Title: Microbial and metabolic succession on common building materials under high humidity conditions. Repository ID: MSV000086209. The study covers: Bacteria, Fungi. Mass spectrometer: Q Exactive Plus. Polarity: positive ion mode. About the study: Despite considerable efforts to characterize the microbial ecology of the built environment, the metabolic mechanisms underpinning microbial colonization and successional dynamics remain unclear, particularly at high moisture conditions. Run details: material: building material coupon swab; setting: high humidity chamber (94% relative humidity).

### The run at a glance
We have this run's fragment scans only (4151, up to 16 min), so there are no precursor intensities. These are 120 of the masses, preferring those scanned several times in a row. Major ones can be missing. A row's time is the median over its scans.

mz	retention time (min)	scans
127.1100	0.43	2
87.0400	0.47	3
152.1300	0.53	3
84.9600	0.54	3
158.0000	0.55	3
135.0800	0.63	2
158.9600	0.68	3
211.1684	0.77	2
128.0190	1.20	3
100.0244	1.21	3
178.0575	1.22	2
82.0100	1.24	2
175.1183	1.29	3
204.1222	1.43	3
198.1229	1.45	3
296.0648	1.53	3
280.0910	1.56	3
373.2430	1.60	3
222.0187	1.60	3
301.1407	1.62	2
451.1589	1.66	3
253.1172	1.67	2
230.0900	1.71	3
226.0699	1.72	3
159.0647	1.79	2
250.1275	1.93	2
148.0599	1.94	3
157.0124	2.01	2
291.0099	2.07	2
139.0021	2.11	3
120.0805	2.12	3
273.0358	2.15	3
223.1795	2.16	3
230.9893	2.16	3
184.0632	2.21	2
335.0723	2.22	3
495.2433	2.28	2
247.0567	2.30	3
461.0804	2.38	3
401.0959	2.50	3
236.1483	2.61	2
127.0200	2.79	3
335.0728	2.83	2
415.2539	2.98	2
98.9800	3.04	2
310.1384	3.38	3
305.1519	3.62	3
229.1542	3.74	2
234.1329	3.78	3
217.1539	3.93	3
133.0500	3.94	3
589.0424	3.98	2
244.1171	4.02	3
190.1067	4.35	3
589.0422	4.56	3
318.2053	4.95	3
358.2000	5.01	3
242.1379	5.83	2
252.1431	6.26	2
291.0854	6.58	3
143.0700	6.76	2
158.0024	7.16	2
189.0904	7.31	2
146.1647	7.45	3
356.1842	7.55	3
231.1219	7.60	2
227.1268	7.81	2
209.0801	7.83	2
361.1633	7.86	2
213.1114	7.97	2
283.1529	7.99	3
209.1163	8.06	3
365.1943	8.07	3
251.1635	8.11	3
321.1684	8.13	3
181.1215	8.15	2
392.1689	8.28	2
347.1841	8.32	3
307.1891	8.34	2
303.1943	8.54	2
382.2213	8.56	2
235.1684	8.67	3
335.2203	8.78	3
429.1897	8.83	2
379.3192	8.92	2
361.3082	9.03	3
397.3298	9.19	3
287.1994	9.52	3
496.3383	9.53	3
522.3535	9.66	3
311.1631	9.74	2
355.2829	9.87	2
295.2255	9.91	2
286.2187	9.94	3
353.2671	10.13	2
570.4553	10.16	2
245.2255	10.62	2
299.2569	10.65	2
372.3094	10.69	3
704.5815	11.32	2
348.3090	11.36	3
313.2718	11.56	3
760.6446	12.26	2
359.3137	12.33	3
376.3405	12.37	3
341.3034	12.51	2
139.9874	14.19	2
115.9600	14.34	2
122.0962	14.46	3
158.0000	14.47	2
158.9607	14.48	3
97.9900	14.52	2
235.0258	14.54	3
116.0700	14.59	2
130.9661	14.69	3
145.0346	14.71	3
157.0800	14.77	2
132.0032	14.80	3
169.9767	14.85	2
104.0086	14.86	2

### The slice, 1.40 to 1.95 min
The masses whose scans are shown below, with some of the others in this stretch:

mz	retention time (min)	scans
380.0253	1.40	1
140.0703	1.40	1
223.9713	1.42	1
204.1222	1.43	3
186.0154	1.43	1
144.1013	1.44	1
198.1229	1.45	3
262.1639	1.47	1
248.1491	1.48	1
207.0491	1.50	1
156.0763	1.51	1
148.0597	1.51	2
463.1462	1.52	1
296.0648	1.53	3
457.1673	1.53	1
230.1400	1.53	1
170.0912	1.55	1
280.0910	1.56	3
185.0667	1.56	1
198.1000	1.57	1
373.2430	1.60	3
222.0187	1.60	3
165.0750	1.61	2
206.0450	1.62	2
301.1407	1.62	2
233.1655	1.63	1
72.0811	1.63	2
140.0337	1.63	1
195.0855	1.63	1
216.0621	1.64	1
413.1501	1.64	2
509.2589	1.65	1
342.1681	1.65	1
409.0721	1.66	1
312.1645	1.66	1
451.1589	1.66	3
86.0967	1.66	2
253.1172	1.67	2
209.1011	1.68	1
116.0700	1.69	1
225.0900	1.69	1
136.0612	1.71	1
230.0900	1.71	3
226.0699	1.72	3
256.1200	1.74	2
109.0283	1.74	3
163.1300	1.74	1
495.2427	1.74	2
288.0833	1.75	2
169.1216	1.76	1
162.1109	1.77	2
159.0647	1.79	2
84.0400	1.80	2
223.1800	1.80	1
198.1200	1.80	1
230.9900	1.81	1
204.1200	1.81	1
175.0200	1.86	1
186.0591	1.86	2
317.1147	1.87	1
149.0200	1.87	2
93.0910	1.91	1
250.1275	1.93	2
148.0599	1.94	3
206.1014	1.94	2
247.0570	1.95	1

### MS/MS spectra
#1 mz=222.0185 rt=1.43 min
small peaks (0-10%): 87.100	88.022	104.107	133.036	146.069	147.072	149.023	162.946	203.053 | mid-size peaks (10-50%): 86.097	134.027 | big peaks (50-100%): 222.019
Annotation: Likely choline sulfate, C[N+](C)(C)CCOS(=O)(=O)[O-] (C5H13NO4S, [M+K]+). (p = 0.72). Class: Organic sulfuric acids and derivatives. This ion alone may not settle the call.
Fragment ions:
- 222.019 precursor
- 162.946 C2H4KO4S+ loss of C3H9N
- 134.027 C4H8NO2S+
- 88.022 C3H6NS+
- 86.097 C5H12N+

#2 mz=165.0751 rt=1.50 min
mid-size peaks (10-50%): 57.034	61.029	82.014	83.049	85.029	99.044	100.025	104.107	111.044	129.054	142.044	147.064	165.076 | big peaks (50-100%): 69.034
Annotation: Ion C6H13O5+, likely [M+H]+ of C6H12O5; structure open. (p = 0.91).
Fragment ions:
- 165.076 precursor
- 147.064 C6H11O4+ loss of H2O
- 129.054 C6H9O3+ loss of 2 H2O
- 111.044 C6H7O2+ loss of 3 H2O
- 99.044 C5H7O2+
- 85.029 C4H5O2+
- 83.049 C5H7O+
- 69.034 C4H5O+
- 61.029 C2H5O2+
- 57.034 C3H5O+

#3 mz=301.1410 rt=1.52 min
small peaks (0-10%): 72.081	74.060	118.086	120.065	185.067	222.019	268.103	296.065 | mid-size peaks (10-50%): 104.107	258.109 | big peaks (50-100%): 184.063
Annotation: Best ion formula, uncertain: C16H22NaO4+. A better scan would help confirm this. Some main peaks are unassigned, so the spectrum may be mixed.

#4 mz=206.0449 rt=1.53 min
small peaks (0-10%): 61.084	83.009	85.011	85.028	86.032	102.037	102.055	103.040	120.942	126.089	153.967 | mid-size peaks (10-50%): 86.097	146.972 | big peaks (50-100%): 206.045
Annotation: Appears at about the same time as scan 1, and together they fit one molecule, C5H13NO4S, as [M+K]+ there and [M+Na]+ here. Likely choline sulfate, C[N+](C)(C)CCOS(=O)(=O)[O-] (C5H13NO4S, [M+Na]+). (p = 0.79). Class: Organic sulfuric acids and derivatives.
Chance of each structure for C5H13NO4S [M+Na]+:
- choline sulfate, C[N+](C)(C)CCOS(=O)(=O)[O-] (79%)
- something else (21%)
Fragment ions:
- 206.045 precursor
- 146.972 C2H4NaO4S+ loss of C3H9N
- 126.089 C5H13NNaO+ from *OCC[N+](C)(C)C
- 102.055 C4H8NO2+
- 102.037 C4H8NS+
- 86.097 C5H12N+
- 85.028 C4H5O2+
- 85.011 C4H5S+

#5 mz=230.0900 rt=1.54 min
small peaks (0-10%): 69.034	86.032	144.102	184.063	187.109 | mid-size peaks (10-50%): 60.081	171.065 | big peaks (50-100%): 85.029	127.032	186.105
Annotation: Fragments with one fitting formula: 85.029 C4H5O2+, 60.081 C3H10N+. Often a marker: 85.029 (the acylcarnitine marker); isomers are possible.

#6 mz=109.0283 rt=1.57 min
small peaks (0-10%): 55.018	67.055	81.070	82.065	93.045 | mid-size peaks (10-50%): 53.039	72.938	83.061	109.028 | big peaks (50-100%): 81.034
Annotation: The ion is C6H5O2+. (p = 1.00).
Chance of each structure:
- 5-Hydroxymethyl-2-furancarboxaldehyde, O=Cc1ccc(CO)o1 as [M+H-H2O]+ (9%)
- pyrylium-3-carbaldehyde, O=Cc1ccc[o+]c1 as [M]+ (4%)
- 1,4-benzoquinone, O=C1C=CC(=O)C=C1 as [M+H]+ (4%)
- 4-oxohexa-2,5-dienoic acid, C=CC(=O)C=CC(=O)O as [M+H-H2O]+ (4%)
- something else (79%)
Fragment ions:
- 109.028 precursor
- 81.034 C5H5O+ loss of CO
- 53.039 C4H5+ loss of C2O2

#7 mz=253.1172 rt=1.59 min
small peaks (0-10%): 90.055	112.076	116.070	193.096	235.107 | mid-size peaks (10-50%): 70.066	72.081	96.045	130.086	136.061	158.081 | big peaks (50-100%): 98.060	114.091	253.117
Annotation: The ion is C12H17N2O4+. (p = 0.97).
Fragment ions:
- 253.117 precursor
- 235.107 C12H15N2O3+ loss of H2O
- 193.096 C10H13N2O2+ loss of C2H4O2
- 158.081 C7H12NO3+ loss of C5H5NO
- 130.086 C6H12NO2+
- 116.070 C5H10NO2+
- 114.091 C6H12NO+
- 112.076 C6H10NO+
- 98.060 C5H8NO+
- 96.045 C5H6NO+
- 90.055 C3H8NO2+
- 72.081 C4H10N+
- 70.066 C4H8N+

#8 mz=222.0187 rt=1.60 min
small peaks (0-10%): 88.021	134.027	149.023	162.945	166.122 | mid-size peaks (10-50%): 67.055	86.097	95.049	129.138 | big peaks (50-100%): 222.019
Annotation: Not annotated.

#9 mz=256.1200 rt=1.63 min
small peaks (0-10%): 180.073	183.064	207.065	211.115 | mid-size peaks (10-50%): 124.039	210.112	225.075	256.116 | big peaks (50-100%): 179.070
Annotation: No annotation.

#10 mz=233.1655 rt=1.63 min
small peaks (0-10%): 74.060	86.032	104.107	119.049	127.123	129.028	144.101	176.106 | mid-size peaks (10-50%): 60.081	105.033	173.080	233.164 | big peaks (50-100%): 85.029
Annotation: Fragments with one fitting formula: 60.081 C3H10N+.

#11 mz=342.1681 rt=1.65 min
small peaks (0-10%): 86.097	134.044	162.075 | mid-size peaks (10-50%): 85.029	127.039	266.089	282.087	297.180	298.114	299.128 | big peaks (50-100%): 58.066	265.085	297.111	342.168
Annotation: Ion C20H24NO4+, likely [M]+ of C20H24NO4; structure open. (p = 0.95).
Fragment ions:
- 342.168 precursor
- 299.128 C18H19O4+ loss of C2H5N
- 297.111 C18H17O4+ loss of C2H7N
- 265.085 C17H13O3+
- 162.075 C6H12NO4+
- 134.044 C4H8NO4+
- 127.039 C6H7O3+
- 86.097 C5H12N+
- 85.029 C4H5O2+
- 58.066 C3H8N+

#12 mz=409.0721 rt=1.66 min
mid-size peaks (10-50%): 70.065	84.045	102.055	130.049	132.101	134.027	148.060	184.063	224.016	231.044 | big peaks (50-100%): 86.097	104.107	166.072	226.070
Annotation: Fragments with one fitting formula: 130.049 C5H8NO3+, 104.107 C5H14NO+, 102.055 C4H8NO2+, 86.097 C5H12N+, 84.045 C4H6NO+, 70.065 C4H8N+. Often a marker: 104.107 (choline), 86.097 (leucine or isoleucine immonium), 84.045 (glutamate or glutamine fragment); isomers are possible.

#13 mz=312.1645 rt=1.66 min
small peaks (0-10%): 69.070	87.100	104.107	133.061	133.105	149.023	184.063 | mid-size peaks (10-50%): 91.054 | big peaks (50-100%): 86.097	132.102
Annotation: Best ion formula, uncertain: C12H26NO8+. This ion alone may not settle the call. (p = 0.56).
Fragment ions:
- 149.023 C8H5O3+
- 132.102 C6H14NO2+
- 91.054 C7H7+
- 86.097 C5H12N+

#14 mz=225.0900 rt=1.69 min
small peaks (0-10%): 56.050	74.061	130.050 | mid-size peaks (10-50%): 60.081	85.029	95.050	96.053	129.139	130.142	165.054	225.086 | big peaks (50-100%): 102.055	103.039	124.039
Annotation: Fragments with one fitting formula: 129.139 C7H17N2+, 103.039 C4H7O3+, 102.055 C4H8NO2+, 95.050 C6H7O+, 85.029 C4H5O2+, 74.061 C3H8NO+, 60.081 C3H10N+, 56.050 C3H6N+. Ranked ion formulas (unconfirmed): C7H17N2O4S+ 0.20.

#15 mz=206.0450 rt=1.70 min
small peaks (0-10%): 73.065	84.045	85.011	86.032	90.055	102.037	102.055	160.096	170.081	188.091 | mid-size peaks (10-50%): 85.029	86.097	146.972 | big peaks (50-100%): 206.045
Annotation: This mass peaks at the same time as that of scan 1, and the two masses fit one molecule, C5H13NO4S, as [M+K]+ there and [M+Na]+ here. That would make the ion C5H13NNaO4S+.
Chance of each structure for C5H13NO4S [M+Na]+:
- choline sulfate, C[N+](C)(C)CCOS(=O)(=O)[O-] (44%)
- something else (56%)
Fragment ions:
- 206.045 precursor
- 146.972 C2H4NaO4S+ loss of C3H9N
- 102.055 C4H8NO2+
- 102.037 C4H8NS+
- 90.055 C3H8NO2+
- 86.097 C5H12N+
- 85.029 C4H5O2+
- 85.011 C4H5S+
- 84.045 C4H6NO+
- 73.065 C4H9O+

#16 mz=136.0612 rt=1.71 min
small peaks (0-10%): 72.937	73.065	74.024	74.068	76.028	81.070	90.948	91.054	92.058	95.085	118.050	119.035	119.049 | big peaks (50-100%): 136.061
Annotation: Best ion formula, uncertain: C5H6N5+.

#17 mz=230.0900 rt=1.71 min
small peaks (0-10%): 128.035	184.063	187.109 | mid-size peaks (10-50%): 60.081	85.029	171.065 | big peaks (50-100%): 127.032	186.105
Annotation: Fragments with one fitting formula: 85.029 C4H5O2+, 60.081 C3H10N+. Often a marker: 85.029 (the acylcarnitine marker); isomers are possible.

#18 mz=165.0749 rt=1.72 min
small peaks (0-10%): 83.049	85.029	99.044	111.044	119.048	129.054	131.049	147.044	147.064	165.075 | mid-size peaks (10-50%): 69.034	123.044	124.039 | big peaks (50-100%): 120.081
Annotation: No confident match or formula.

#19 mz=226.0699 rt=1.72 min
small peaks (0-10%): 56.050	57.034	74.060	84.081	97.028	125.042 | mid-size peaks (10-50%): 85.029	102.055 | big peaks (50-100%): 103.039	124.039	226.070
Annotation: The ion is C10H12NO5+. (p = 0.99).
Fragment ions:
- 226.070 precursor
- 124.039 C6H6NO2+
- 103.039 C4H7O3+
- 102.055 C4H8NO2+
- 85.029 C4H5O2+
- 57.034 C3H5O+

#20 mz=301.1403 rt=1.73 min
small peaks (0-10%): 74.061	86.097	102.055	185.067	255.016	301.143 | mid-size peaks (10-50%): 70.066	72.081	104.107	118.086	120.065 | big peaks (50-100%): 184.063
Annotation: Fragments with one fitting formula: 120.065 C4H10NO3+, 118.086 C5H12NO2+, 104.107 C5H14NO+, 86.097 C5H12N+, 74.061 C3H8NO+, 72.081 C4H10N+, 70.066 C4H8N+. Often a marker: 104.107 (choline); isomers are possible.

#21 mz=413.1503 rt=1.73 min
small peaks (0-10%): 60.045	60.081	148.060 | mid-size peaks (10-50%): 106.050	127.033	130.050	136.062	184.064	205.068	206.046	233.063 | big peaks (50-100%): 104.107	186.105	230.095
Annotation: Fragments with one fitting formula: 136.062 C5H6N5+, 130.050 C5H8NO3+, 106.050 C3H8NO3+, 104.107 C5H14NO+, 60.081 C3H10N+, 60.045 C2H6NO+. Often a marker: 104.107 (choline); isomers are possible.

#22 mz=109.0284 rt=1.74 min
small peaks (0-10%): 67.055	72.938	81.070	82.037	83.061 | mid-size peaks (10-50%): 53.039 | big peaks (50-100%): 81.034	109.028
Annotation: The ion is C6H5O2+. (p = 1.00).
Chance of each structure:
- 1,4-benzoquinone, O=C1C=CC(=O)C=C1 as [M+H]+ (27%)
- 5-Hydroxymethyl-2-furancarboxaldehyde, O=Cc1ccc(CO)o1 as [M+H-H2O]+ (10%)
- 1,2-Benzoquinone, O=C1C=CC=CC1=O as [M+H]+ (6%)
- something else (57%)
Fragment ions:
- 109.028 precursor
- 81.034 C5H5O+ loss of CO
- 53.039 C4H5+ loss of C2O2

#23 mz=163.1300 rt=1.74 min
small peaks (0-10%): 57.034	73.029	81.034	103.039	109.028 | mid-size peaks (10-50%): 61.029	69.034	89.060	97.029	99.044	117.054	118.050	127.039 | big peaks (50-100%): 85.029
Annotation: Fragments with one fitting formula: 89.060 C4H9O2+.

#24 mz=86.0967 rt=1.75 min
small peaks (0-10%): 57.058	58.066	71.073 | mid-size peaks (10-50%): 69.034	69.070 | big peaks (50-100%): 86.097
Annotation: Mass differences fit NH3 to 69.070, C2H4 to 58.066. Fragments with one fitting formula: 69.070 C5H9+, 58.066 C3H8N+.

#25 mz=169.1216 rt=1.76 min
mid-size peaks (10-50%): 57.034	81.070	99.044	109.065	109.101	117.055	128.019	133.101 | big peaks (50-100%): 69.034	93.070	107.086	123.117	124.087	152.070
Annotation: Ion C10H17O2+, likely [M+H]+ of C10H16O2; structure open. (p = 0.90).
Fragment ions:
- 133.101 C10H13+ loss of 2 H2O
- 123.117 C9H15+ loss of CH2O2
- 109.101 C8H13+ loss of C2H4O2
- 109.065 C7H9O+ loss of C3H8O
- 107.086 C8H11+ loss of C2H6O2
- 99.044 C5H7O2+ loss of C5H10
- 93.070 C7H9+ loss of C3H8O2
- 81.070 C6H9+ loss of C4H8O2
- 69.034 C4H5O+
- 57.034 C3H5O+

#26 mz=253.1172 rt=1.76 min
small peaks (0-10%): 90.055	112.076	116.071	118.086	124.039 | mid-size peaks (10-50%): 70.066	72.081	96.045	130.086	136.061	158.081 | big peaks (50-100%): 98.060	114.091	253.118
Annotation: The ion is C12H17N2O4+. (p = 0.97).
Fragment ions:
- 253.118 precursor
- 158.081 C7H12NO3+ loss of C5H5NO
- 130.086 C6H12NO2+
- 124.039 C6H6NO2+
- 116.071 C5H10NO2+
- 114.091 C6H12NO+
- 112.076 C6H10NO+
- 98.060 C5H8NO+
- 96.045 C5H6NO+
- 90.055 C3H8NO2+
- 72.081 C4H10N+
- 70.066 C4H8N+

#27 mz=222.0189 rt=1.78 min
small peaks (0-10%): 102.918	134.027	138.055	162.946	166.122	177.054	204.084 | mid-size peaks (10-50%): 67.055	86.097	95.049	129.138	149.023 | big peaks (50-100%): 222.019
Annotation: No annotation.

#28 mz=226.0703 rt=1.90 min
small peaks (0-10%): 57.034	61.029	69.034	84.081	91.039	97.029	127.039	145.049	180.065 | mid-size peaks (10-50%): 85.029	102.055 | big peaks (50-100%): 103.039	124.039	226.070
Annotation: The ion is C10H12NO5+. (p = 0.99).
Chance of each structure for C10H12NO5 [M]+:
- O=C(O)CC(O)C[n+]1cccc(C(=O)O)c1 (in silico) (9%)
- O=C(O)c1ccc[n+](CCC(O)C(=O)O)c1 (in silico) (7%)
- something else (84%)
Fragment ions:
- 226.070 precursor
- 145.049 C6H9O4+ loss of C4H3NO
- 127.039 C6H7O3+ loss of C4H5NO2
- 124.039 C6H6NO2+
- 103.039 C4H7O3+
- 102.055 C4H8NO2+
- 97.029 C5H5O2+
- 85.029 C4H5O2+
- 69.034 C4H5O+
- 57.034 C3H5O+

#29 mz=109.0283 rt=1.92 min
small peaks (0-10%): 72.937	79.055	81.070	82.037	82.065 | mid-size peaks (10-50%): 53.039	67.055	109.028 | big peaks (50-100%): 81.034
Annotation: The ion is C6H5O2+. (p = 1.00).
Chance of each structure:
- 1,4-benzoquinone, O=C1C=CC(=O)C=C1 as [M+H]+ (27%)
- 5-Hydroxymethyl-2-furancarboxaldehyde, O=Cc1ccc(CO)o1 as [M+H-H2O]+ (10%)
- 1,2-Benzoquinone, O=C1C=CC=CC1=O as [M+H]+ (6%)
- something else (57%)
Fragment ions:
- 109.028 precursor
- 81.034 C5H5O+ loss of CO
- 53.039 C4H5+ loss of C2O2

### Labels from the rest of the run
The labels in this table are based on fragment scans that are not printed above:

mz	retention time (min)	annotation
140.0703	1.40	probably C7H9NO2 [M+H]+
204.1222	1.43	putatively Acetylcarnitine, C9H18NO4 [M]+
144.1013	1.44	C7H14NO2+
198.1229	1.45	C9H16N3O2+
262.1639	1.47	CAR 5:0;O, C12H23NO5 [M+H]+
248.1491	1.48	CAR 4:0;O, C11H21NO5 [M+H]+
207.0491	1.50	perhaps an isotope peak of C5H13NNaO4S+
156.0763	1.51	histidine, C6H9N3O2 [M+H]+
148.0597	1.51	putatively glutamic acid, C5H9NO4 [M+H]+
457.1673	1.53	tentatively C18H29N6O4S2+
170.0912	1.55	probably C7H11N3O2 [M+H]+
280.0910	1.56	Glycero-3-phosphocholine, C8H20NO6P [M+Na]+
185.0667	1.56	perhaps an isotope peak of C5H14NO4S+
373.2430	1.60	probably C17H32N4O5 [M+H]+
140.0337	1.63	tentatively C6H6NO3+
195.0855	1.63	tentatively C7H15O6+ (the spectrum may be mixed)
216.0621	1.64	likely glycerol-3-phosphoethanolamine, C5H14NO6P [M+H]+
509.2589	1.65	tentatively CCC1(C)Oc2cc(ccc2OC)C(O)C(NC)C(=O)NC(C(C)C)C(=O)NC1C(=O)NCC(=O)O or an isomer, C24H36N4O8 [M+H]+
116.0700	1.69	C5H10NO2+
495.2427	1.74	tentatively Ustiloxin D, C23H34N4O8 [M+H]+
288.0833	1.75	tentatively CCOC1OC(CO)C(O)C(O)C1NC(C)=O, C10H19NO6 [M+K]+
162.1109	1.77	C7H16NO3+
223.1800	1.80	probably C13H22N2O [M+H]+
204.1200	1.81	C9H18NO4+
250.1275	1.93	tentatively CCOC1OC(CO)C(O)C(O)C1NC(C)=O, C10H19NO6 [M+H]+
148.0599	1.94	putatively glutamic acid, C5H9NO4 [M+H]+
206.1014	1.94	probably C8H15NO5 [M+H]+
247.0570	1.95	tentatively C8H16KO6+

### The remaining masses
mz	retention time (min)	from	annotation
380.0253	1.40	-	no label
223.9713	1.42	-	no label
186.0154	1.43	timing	probably [M+K]+ of the molecule that gives 148.0597 (putatively glutamic acid)
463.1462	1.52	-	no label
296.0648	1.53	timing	probably [M+K]+ of the molecule that gives 280.0910 (Glycero-3-phosphocholine)
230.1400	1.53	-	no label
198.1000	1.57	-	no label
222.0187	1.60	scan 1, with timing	probably [M+K]+ of the molecule that gives 206.0450 (likely choline sulfate)
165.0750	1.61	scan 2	probably C6H12O5 [M+H]+
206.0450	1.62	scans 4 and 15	likely choline sulfate, C5H13NO4S [M+Na]+
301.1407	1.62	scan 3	tentatively C16H22NaO4+ (the spectrum may be mixed)
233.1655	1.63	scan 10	no label
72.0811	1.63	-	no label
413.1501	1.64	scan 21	no label
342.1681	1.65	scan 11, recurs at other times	probably C20H24NO4 [M]+ (perhaps background, or a peak's tail)
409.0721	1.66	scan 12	no label
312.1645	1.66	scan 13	tentatively C12H26NO8+
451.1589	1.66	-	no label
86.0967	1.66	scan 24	no label
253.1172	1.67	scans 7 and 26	C12H17N2O4+
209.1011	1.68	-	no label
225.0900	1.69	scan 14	no label
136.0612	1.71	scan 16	tentatively C5H6N5+
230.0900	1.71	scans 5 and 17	no label
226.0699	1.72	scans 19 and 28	C10H12NO5+
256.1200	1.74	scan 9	no label
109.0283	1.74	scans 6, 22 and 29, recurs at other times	C6H5O2+ (perhaps background, or a peak's tail)
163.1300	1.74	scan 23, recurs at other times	no label (perhaps background, or a peak's tail)
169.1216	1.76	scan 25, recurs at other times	probably C10H16O2 [M+H]+ (perhaps background, or a peak's tail)
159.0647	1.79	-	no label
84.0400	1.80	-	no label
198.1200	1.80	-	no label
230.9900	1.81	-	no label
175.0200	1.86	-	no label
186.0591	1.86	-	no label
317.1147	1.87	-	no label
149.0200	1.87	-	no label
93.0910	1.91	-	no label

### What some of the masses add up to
- At 1.51 min, 2 masses probably come from one molecule, putatively glutamic acid (C5H9NO4): 148.0597 [M+H]+ and 186.0154 [M+K]+.
- At 1.56 min, 2 masses probably come from one molecule, Glycero-3-phosphocholine (C8H20NO6P): 280.0910 [M+Na]+ and 296.0648 [M+K]+.
- At 1.62 min, 2 masses probably come from one molecule, likely choline sulfate (C5H13NO4S): 206.0450 [M+Na]+ and 222.0187 [M+K]+.